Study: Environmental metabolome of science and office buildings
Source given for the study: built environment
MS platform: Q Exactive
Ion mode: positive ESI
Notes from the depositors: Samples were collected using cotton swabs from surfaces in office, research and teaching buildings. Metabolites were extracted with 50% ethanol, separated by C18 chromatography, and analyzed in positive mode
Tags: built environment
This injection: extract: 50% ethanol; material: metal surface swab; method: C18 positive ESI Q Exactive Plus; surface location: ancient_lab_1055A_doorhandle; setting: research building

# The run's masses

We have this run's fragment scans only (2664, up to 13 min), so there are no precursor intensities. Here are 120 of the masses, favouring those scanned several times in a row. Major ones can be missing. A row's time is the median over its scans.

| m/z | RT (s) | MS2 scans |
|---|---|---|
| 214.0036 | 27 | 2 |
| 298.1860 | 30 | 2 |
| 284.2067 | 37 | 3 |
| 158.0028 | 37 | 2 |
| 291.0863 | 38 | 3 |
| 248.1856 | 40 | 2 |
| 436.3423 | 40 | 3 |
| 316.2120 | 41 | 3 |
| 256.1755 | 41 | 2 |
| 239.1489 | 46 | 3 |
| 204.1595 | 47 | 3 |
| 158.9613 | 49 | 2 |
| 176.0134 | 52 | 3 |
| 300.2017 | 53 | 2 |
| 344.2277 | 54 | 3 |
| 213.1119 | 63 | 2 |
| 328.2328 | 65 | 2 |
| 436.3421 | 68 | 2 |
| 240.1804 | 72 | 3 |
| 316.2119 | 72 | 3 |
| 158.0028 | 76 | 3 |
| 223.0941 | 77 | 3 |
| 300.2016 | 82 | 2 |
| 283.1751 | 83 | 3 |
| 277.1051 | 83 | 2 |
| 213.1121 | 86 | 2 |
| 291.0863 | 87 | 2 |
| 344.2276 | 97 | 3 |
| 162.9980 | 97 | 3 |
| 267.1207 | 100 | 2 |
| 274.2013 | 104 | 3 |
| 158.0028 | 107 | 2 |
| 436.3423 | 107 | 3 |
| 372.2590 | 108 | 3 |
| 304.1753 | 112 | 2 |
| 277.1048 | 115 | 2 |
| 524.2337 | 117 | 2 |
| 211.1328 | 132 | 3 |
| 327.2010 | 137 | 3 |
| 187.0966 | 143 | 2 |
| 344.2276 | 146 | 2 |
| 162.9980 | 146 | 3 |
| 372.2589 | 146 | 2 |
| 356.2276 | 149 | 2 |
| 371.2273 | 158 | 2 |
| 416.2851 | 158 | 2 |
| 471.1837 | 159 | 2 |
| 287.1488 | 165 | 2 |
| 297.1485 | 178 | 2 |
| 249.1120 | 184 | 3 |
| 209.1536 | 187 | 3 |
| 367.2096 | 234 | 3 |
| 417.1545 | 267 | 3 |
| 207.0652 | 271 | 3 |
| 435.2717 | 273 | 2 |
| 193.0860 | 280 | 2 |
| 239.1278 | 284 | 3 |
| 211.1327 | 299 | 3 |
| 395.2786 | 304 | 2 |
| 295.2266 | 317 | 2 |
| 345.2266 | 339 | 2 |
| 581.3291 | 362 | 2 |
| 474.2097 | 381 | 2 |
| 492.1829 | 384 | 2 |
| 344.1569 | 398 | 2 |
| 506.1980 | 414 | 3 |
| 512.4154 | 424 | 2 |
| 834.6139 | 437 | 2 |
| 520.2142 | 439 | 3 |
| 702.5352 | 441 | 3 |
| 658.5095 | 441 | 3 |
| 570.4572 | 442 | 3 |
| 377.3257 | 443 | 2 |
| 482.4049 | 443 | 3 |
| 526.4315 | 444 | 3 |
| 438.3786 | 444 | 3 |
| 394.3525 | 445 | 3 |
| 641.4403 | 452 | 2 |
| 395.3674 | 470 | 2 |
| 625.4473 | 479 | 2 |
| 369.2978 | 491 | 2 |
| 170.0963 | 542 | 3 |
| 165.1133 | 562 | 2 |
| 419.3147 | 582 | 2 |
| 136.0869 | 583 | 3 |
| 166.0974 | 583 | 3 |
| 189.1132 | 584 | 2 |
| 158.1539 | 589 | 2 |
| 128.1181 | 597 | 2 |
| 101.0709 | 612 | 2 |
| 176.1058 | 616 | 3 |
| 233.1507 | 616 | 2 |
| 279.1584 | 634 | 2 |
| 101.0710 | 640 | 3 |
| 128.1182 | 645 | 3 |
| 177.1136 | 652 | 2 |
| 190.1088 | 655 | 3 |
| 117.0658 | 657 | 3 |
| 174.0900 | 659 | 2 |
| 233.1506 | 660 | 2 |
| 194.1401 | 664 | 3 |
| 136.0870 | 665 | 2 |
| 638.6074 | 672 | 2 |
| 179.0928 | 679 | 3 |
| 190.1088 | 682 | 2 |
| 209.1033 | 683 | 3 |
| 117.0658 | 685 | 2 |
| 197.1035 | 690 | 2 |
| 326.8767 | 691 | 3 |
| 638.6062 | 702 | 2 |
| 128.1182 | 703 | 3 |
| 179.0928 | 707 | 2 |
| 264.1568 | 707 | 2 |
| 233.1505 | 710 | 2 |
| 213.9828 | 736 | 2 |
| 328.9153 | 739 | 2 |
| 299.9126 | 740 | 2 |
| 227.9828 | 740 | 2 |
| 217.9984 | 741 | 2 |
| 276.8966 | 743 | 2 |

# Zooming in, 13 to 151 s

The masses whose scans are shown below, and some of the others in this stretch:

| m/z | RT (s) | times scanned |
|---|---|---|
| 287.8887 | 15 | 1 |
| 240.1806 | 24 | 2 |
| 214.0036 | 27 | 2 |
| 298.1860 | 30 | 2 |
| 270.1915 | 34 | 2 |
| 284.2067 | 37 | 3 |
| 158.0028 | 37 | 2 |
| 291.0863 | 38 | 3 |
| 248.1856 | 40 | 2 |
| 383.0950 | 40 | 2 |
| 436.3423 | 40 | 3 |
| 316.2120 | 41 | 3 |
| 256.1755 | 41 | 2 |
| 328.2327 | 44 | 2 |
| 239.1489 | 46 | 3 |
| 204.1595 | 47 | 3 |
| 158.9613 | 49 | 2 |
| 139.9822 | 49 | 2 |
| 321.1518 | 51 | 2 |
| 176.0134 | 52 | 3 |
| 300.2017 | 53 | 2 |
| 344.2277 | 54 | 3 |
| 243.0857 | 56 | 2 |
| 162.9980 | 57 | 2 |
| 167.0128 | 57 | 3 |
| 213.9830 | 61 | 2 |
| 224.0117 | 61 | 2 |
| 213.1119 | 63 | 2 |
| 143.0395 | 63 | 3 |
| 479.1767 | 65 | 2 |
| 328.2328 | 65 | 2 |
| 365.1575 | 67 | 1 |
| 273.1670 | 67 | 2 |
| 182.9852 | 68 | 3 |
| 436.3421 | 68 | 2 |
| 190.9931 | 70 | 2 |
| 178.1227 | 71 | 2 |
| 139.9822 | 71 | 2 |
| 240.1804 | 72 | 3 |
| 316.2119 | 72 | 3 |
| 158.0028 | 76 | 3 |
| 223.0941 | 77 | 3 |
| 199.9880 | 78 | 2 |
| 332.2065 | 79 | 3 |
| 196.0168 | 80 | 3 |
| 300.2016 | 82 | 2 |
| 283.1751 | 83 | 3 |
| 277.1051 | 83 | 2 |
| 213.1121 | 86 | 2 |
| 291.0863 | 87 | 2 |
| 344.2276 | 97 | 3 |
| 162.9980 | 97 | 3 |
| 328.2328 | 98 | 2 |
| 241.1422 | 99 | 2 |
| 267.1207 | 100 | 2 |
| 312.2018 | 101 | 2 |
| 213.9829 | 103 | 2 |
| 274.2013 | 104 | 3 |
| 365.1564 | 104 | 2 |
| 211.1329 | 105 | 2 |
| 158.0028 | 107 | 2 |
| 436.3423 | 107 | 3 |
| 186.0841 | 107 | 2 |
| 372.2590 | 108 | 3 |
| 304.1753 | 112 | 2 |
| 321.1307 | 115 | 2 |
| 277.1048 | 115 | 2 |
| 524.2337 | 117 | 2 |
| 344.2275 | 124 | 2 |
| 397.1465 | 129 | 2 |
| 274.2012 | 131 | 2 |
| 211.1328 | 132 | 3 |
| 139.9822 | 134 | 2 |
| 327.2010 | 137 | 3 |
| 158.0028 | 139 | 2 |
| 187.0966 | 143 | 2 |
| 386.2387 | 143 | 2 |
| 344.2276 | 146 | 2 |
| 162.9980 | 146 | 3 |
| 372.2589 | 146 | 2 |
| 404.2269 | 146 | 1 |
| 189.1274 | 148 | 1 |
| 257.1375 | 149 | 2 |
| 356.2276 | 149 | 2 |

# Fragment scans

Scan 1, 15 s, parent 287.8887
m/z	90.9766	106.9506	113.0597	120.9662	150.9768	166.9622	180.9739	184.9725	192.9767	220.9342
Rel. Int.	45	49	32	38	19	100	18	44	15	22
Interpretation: Reads as inorganic or metal-containing ion. Confidence 0.80.

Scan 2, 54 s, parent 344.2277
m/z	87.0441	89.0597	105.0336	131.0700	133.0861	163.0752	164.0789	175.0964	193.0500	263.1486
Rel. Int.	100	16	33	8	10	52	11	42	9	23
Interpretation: [M+NH4]+ of C14H30O8, probably heptaethylene glycol, OCCOCCOCCOCCOCCOCCOCCO. Confidence 0.77.
Annotated peaks:
87.0441 C4H7O2+
89.0597 C4H9O2+ (piece *CCOCCO)
105.0336 C7H5O+
131.0700 C6H11O3+
133.0861 C6H13O3+ (piece *CCOCCOCCO)
163.0752 C10H11O2+
175.0964 C8H15O4+
263.1486 C12H23O6+
Ranked candidates for C14H30O8 [M+NH4]+:
heptaethylene glycol, OCCOCCOCCOCCOCCOCCOCCO: 77%
not listed: 23%

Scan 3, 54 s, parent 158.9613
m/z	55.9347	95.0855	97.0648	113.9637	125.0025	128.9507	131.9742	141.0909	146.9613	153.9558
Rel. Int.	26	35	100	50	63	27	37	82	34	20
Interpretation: Reads as salt cluster ion. Confidence 0.97.

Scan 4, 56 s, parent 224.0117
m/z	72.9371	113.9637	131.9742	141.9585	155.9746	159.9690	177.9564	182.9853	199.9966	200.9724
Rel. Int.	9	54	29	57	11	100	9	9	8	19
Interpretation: Reads as inorganic or metal-containing ion. Confidence 0.80.

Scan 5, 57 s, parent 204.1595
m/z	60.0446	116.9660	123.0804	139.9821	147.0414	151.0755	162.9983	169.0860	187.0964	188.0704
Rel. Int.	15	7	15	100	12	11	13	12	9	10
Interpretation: Best ion formula, uncertain: C10H22NO3+. A better scan would help confirm this. Much of the strong signal is not assigned to this ion.

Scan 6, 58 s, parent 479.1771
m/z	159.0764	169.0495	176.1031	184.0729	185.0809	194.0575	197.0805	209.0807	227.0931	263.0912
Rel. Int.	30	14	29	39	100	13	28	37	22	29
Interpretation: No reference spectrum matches. Candidate ion formulas, none certain: C21H27N4O9+, score 0.23. Small ions: 169.0495 C8H9O4+, 159.0764 C6H11N2O3+.

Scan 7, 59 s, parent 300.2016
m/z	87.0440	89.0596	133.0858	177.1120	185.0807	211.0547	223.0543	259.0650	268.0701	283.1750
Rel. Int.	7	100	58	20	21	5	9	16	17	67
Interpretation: Tentatively Hexaethylene glycol, OCCOCCOCCOCCOCCOCCO (C12H26O7, [M+NH4]+). Confidence 0.65.
Annotated peaks:
87.0440 C4H7O2+
89.0596 C4H9O2+
133.0858 C6H13O3+
283.1750 C12H27O7+ (loss of NH3)
Ranked candidates for C12H26O7 [M+NH4]+:
Hexaethylene glycol, OCCOCCOCCOCCOCCOCCO: 65%
not listed: 35%

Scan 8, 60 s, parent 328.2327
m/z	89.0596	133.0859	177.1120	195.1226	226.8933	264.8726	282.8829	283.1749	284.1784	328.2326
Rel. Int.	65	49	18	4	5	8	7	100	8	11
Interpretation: Tentatively CCOCCOCCOCCOCCOCCOCCO (C14H30O7, [M+NH4]+). Confidence 0.62.
Annotated peaks:
89.0596 C4H9O2+
133.0859 C6H13O3+
177.1120 C8H17O4+
283.1749 C12H27O7+ (loss of C2H7N)
328.2326 precursor
Ranked candidates for C14H30O7 [M+NH4]+:
CCOCCOCCOCCOCCOCCOCCO: 62%
not listed: 38%

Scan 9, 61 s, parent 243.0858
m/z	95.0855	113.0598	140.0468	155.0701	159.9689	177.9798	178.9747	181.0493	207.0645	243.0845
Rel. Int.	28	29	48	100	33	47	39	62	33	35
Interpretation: Tentatively 2,3-dihydroxy-1-(4-hydroxy-3,5-dimethoxyphenyl)propan-1-one, COc1cc(C(=O)C(O)CO)cc(OC)c1O (C11H14O6, [M+H]+). Confidence 0.54.
Annotated peaks:
95.0855 C7H11+
113.0598 C6H9O2+
140.0468 C7H8O3+•
155.0701 C8H11O3+ (loss of C3H4O3)
181.0493 C9H9O4+ (loss of C2H6O2)
207.0645 C11H11O4+ (loss of 2 H2O)
243.0845 precursor
Ranked candidates for C11H14O6 [M+H]+:
2,3-dihydroxy-1-(4-hydroxy-3,5-dimethoxyphenyl)propan-1-one, COc1cc(C(=O)C(O)CO)cc(OC)c1O: 54%
methyl 2-hydroxy-2-(4-hydroxy-3,5-dimethoxyphenyl)acetate, COC(=O)C(O)c1cc(OC)c(O)c(OC)c1: 3%
not listed: 43%

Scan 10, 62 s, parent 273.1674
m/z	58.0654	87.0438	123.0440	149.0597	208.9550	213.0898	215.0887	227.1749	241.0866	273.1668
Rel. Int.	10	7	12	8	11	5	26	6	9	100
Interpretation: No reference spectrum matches. No confident formula. Small ions: 58.0654 C3H8N+.

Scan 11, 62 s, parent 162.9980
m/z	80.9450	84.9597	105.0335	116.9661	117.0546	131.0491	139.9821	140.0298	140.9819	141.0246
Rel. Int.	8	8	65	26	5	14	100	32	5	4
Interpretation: Reads as inorganic or metal-containing ion. A better scan would help confirm this. Confidence 0.78.

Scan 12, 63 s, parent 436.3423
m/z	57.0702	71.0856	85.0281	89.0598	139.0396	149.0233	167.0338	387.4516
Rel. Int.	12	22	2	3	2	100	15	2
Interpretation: Likely formula C26H42O4 ([M+NH4]+, ion C26H46NO4+). Confidence 0.92.
Annotated peaks:
57.0702 C4H9+
71.0856 C5H11+
149.0233 C8H5O3+
167.0338 C8H7O4+
Ranked candidates for C26H42O4 [M+NH4]+:
Dinonyl phthalate, CCCCCCCCCOC(=O)c1ccccc1C(=O)OCCCCCCCCC: 11%
Octyl decyl phthalate, CCCCCCCCCCOC(=O)c1ccccc1C(=O)OCCCCCCCC: 5%
1-O-heptyl 2-O-undecyl benzene-1,2-dicarboxylate, CCCCCCCCCCCOC(=O)c1ccccc1C(=O)OCCCCCCC: 4%
bis(2-ethylheptyl) benzene-1,2-dicarboxylate, CCCCCC(CC)COC(=O)c1ccccc1C(=O)OCC(CC)CCCCC: 3%
not listed: 77%

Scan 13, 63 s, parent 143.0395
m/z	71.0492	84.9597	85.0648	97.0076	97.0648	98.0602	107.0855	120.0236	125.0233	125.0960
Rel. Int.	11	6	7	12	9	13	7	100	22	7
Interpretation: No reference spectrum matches. No confident formula. Small ions: 98.0602 C5H8NO+, 97.0648 C6H9O+, 71.0492 C4H7O+.

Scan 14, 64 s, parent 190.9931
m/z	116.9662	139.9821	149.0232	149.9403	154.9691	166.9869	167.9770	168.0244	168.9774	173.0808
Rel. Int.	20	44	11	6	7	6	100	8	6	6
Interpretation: Reads as inorganic or metal-containing ion. Confidence 0.80.

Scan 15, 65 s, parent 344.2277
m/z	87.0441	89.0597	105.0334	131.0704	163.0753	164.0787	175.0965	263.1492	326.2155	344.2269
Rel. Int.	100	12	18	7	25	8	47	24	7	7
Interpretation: [M+NH4]+ of C14H30O8, probably heptaethylene glycol, OCCOCCOCCOCCOCCOCCOCCO. Confidence 0.77.
Annotated peaks:
87.0441 C4H7O2+
89.0597 C4H9O2+ (piece *CCOCCO)
105.0334 C7H5O+
131.0704 C6H11O3+
163.0753 C10H11O2+
175.0965 C8H15O4+
263.1492 C12H23O6+
344.2269 precursor
Ranked candidates for C14H30O8 [M+NH4]+:
heptaethylene glycol, OCCOCCOCCOCCOCCOCCOCCO: 77%
not listed: 23%

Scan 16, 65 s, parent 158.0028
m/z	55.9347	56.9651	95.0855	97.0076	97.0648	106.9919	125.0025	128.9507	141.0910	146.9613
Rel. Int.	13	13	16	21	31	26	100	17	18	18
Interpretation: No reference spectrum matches. No confident formula.

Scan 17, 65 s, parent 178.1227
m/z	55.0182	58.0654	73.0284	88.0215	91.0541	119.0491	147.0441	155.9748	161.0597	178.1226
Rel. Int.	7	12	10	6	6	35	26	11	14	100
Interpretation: The ion is C11H16NO+.

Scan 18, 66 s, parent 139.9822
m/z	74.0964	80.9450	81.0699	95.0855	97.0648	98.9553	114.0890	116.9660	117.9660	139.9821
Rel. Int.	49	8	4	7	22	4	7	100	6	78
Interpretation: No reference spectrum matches. No confident formula.

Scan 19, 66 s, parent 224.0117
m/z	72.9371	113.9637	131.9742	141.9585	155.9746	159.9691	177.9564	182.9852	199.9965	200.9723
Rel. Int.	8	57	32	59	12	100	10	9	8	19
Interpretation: Reads as inorganic or metal-containing ion. Confidence 0.80.

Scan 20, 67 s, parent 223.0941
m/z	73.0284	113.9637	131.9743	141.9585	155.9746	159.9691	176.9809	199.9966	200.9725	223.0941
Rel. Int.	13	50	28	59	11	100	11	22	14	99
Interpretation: Best ion formula, uncertain: C10H16NaO4+. Another ion of the same compound would help confirm this. Much of the strong signal is not assigned to this ion.

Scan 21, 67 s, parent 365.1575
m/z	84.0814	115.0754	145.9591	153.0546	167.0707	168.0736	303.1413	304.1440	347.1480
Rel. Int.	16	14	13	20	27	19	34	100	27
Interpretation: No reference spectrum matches. No confident formula. Losses from the precursor: H2O to 347.1480. Small ions: 167.0707 C9H11O3+, 153.0546 C8H9O3+, 115.0754 C6H11O2+.

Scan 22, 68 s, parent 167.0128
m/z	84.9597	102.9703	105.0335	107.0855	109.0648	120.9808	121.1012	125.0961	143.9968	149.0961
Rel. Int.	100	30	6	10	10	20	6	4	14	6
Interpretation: Reads as inorganic or metal-containing ion. Confidence 0.80.

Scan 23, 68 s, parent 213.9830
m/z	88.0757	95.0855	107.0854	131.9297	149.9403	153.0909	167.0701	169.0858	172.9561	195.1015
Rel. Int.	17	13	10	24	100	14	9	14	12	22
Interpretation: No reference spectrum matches. No confident formula.

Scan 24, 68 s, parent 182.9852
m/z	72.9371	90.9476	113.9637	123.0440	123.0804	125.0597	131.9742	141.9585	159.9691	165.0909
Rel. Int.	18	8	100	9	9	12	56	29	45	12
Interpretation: Reads as iron adduct ion (FeC5H7N2O2+). A better scan would help confirm this. Confidence 0.92.

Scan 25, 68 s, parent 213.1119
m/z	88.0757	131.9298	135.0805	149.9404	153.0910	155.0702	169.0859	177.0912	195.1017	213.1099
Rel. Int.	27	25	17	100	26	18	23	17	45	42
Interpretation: Likely formula C11H16O4 ([M+H]+, ion C11H17O4+). Confidence 0.94.
Annotated peaks:
135.0805 C9H11O+ (loss of C2H6O3)
153.0910 C9H13O2+ (loss of C2H4O2)
155.0702 C8H11O3+ (loss of C3H6O)
169.0859 C9H13O3+ (loss of C2H4O)
177.0912 C11H13O2+ (loss of 2 H2O)
195.1017 C11H15O3+ (loss of H2O)
213.1099 precursor

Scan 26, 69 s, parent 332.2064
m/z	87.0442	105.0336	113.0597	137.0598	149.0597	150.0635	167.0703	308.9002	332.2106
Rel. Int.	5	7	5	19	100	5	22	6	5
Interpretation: Likely formula C16H26O6 ([M+NH4]+, ion C16H30NO6+). A better scan would help confirm this. Confidence 0.72.
Annotated peaks:
87.0442 C4H7O2+
105.0336 C7H5O+
113.0597 C6H9O2+
137.0598 C8H9O2+
149.0597 C9H9O2+
167.0703 C9H11O3+
332.2106 precursor

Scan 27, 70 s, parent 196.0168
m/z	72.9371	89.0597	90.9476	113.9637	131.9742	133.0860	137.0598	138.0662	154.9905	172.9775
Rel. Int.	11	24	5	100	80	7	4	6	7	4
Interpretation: Reads as iron adduct ion (FeC6H10N3O+). Confidence 0.73.

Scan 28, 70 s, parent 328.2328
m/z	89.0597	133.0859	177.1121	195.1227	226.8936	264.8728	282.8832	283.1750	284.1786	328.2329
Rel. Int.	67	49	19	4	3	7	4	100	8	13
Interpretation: Tentatively CCOCCOCCOCCOCCOCCOCCO (C14H30O7, [M+NH4]+). Confidence 0.62. Likely class: Organooxygen compounds.
Annotated peaks:
89.0597 C4H9O2+
133.0859 C6H13O3+
177.1121 C8H17O4+
195.1227 C8H19O5+
283.1750 C12H27O7+ (loss of C2H7N)
328.2329 precursor
Ranked candidates for C14H30O7 [M+NH4]+:
CCOCCOCCOCCOCCOCCOCCO: 62%
not listed: 38%

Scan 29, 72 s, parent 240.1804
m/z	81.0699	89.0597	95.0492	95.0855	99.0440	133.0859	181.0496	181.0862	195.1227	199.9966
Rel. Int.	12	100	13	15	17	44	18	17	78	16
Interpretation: Likely formula C10H22O5 ([M+NH4]+, ion C10H26NO5+). A better scan would help confirm this. Confidence 0.81.
Annotated peaks:
81.0699 C6H9+
89.0597 C4H9O2+
95.0492 C6H7O+
95.0855 C7H11+
99.0440 C5H7O2+
195.1227 C8H19O5+ (loss of C2H7N)

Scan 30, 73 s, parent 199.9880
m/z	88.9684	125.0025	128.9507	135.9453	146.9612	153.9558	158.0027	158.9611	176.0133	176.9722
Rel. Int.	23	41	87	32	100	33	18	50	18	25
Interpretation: Reads as iron adduct ion (FeC5H8N2O3+). Confidence 0.95.

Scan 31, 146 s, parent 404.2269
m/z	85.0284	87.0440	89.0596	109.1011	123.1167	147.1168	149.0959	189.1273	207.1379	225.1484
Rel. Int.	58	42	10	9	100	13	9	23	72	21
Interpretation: Likely formula C19H30O8 ([M+NH4]+, ion C19H34NO8+). Confidence 0.96.
Annotated peaks:
85.0284 C4H5O2+
87.0440 C4H7O2+
89.0596 C4H9O2+
109.1011 C8H13+
123.1167 C9H15+
147.1168 C11H15+
149.0959 C10H13O+
189.1273 C13H17O+
207.1379 C13H19O2+
225.1484 C13H21O3+
Ranked candidates for C19H30O8 [M+NH4]+:
CC(=O)C=C(O)C1=C(C)CC(OC2OC(CO)C(O)C(O)C2O)CC1(C)C: 23%
CC(=O)C=CC12OC1(C)CC(OC1OC(CO)C(O)C(O)C1O)CC2(C)C: 8%
Sonchuionoside C, CC(=O)C=CC1=C(C)C(O)C(OC2OC(CO)C(O)C(O)C2O)CC1(C)C: 6%
Citroside A, CC(=O)C=C=C1C(C)(C)CC(O)CC1(C)OC1OC(CO)C(O)C(O)C1O: 4%
not listed: 59%

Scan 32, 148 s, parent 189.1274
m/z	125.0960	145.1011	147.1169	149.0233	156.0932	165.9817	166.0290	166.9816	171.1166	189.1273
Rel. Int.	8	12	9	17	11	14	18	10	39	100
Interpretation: The ion is C13H17O+. Confidence 0.99.
Annotated peaks:
125.0960 C8H13O+ (loss of C5H4)
145.1011 C11H13+ (loss of C2H4O)
147.1169 C11H15+ (loss of C2H2O)
156.0932 C12H12+•
171.1166 C13H15+ (loss of H2O)
189.1273 precursor

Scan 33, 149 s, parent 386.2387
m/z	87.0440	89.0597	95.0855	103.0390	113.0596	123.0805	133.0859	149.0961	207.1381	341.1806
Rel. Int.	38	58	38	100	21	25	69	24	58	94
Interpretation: Likely formula C16H32O9 ([M+NH4]+, ion C16H36NO9+). Confidence 0.93.
Annotated peaks:
87.0440 C4H7O2+
89.0597 C4H9O2+
95.0855 C7H11+
103.0390 C4H7O3+
113.0596 C6H9O2+
123.0805 C8H11O+
133.0859 C6H13O3+
149.0961 C10H13O+
207.1381 C13H19O2+
341.1806 C14H29O9+ (loss of C2H7N)

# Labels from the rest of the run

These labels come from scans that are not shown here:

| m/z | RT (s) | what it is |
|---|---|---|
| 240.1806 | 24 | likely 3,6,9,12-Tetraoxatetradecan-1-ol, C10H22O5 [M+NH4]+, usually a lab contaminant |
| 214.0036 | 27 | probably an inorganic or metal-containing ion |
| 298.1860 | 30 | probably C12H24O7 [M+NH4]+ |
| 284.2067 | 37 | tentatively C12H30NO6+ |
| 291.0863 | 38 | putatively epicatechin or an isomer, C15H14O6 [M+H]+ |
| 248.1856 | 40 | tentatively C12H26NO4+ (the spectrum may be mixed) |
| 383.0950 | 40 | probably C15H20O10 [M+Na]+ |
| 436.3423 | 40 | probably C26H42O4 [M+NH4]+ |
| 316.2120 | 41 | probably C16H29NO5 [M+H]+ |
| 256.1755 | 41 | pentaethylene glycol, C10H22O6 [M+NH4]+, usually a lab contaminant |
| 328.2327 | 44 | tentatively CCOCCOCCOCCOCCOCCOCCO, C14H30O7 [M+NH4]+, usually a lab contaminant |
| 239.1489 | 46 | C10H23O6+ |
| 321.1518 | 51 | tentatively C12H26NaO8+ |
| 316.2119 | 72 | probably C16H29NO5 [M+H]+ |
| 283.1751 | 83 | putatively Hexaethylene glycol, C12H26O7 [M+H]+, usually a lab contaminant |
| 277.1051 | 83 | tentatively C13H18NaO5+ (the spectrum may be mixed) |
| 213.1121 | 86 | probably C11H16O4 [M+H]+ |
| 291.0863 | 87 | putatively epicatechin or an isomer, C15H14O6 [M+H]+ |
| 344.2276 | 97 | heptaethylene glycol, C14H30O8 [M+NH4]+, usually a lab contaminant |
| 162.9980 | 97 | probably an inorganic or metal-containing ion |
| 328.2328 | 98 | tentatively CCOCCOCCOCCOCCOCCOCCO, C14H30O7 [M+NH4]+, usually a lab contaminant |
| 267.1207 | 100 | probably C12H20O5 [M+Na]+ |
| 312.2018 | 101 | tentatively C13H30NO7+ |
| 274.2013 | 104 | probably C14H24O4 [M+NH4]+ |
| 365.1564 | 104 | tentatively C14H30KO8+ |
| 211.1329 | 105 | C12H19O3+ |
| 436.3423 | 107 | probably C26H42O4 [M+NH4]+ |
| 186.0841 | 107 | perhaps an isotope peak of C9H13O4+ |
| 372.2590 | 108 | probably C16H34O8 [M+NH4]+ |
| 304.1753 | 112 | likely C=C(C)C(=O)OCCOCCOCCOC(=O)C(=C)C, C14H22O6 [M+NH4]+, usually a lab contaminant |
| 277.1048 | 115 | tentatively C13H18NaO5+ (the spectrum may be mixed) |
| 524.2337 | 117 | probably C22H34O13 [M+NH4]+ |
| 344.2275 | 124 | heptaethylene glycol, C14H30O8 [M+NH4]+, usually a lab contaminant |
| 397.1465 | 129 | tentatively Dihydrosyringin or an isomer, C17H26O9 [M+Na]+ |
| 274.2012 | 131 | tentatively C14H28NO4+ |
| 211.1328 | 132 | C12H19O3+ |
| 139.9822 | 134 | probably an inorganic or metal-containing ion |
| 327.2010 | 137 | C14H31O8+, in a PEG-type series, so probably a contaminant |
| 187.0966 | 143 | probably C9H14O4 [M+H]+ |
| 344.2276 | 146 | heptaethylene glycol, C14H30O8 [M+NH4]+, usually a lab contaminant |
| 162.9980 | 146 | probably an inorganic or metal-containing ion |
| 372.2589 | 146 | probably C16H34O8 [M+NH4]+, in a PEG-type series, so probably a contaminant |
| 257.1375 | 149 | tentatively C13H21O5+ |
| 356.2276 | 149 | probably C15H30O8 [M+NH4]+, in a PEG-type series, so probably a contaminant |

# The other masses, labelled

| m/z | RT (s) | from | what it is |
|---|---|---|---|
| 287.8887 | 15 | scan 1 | probably an inorganic or metal-containing ion |
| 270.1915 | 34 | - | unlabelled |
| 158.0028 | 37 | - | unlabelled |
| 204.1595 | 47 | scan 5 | tentatively C10H22NO3+ (the spectrum may be mixed) |
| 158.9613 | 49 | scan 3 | probably a salt cluster ion |
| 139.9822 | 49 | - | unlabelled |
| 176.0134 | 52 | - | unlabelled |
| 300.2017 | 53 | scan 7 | tentatively Hexaethylene glycol, C12H26O7 [M+NH4]+, usually a lab contaminant |
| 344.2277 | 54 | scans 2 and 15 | likely heptaethylene glycol, C14H30O8 [M+NH4]+, usually a lab contaminant |
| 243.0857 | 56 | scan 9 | tentatively 2,3-dihydroxy-1-(4-hydroxy-3,5-dimethoxyphenyl)propan-1-one, C11H14O6 [M+H]+ |
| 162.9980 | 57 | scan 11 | probably an inorganic or metal-containing ion |
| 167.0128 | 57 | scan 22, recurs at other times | probably an inorganic or metal-containing ion (perhaps background, or a peak's tail) |
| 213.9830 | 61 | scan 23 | unlabelled |
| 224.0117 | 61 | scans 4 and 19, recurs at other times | probably an inorganic or metal-containing ion (perhaps background, or a peak's tail) |
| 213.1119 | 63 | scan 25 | probably C11H16O4 [M+H]+ |
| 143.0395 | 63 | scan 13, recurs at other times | unlabelled (perhaps background, or a peak's tail) |
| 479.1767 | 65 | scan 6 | unlabelled |
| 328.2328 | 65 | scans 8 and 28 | tentatively CCOCCOCCOCCOCCOCCOCCO, C14H30O7 [M+NH4]+, usually a lab contaminant |
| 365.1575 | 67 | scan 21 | unlabelled |
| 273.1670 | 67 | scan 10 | unlabelled |
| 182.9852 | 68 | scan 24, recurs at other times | probably an iron adduct ion (perhaps background, or a peak's tail) |
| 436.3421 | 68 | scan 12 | probably C26H42O4 [M+NH4]+ |
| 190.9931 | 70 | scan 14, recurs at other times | probably an inorganic or metal-containing ion (perhaps background, or a peak's tail) |
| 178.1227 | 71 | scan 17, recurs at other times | probably C11H16NO+ (perhaps background, or a peak's tail) |
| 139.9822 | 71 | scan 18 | unlabelled |
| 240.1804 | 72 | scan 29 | probably C10H22O5 [M+NH4]+ |
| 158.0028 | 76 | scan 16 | unlabelled |
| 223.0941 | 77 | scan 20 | tentatively C10H16NaO4+ (the spectrum may be mixed) |
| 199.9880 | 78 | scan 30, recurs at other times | probably an iron adduct ion (perhaps background, or a peak's tail) |
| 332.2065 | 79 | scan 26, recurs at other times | probably C16H26O6 [M+NH4]+ (perhaps background, or a peak's tail) |
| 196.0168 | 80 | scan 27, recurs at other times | probably an iron adduct ion (perhaps background, or a peak's tail) |
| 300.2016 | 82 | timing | probably [M+NH4]+ of the molecule that gives 283.1751 (putatively Hexaethylene glycol), usually a lab contaminant |
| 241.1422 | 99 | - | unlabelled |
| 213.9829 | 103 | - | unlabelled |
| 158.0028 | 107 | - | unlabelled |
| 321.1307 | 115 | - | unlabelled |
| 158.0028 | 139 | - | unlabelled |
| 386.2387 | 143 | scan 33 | probably C16H32O9 [M+NH4]+ |
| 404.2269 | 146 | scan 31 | probably C19H30O8 [M+NH4]+ |
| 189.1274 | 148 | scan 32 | C13H17O+ |

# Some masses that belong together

- At 83 s, 2 masses probably come from one molecule, putatively Hexaethylene glycol (C12H26O7), usually a lab contaminant: 283.1751 [M+H]+ and 300.2016 [M+NH4]+.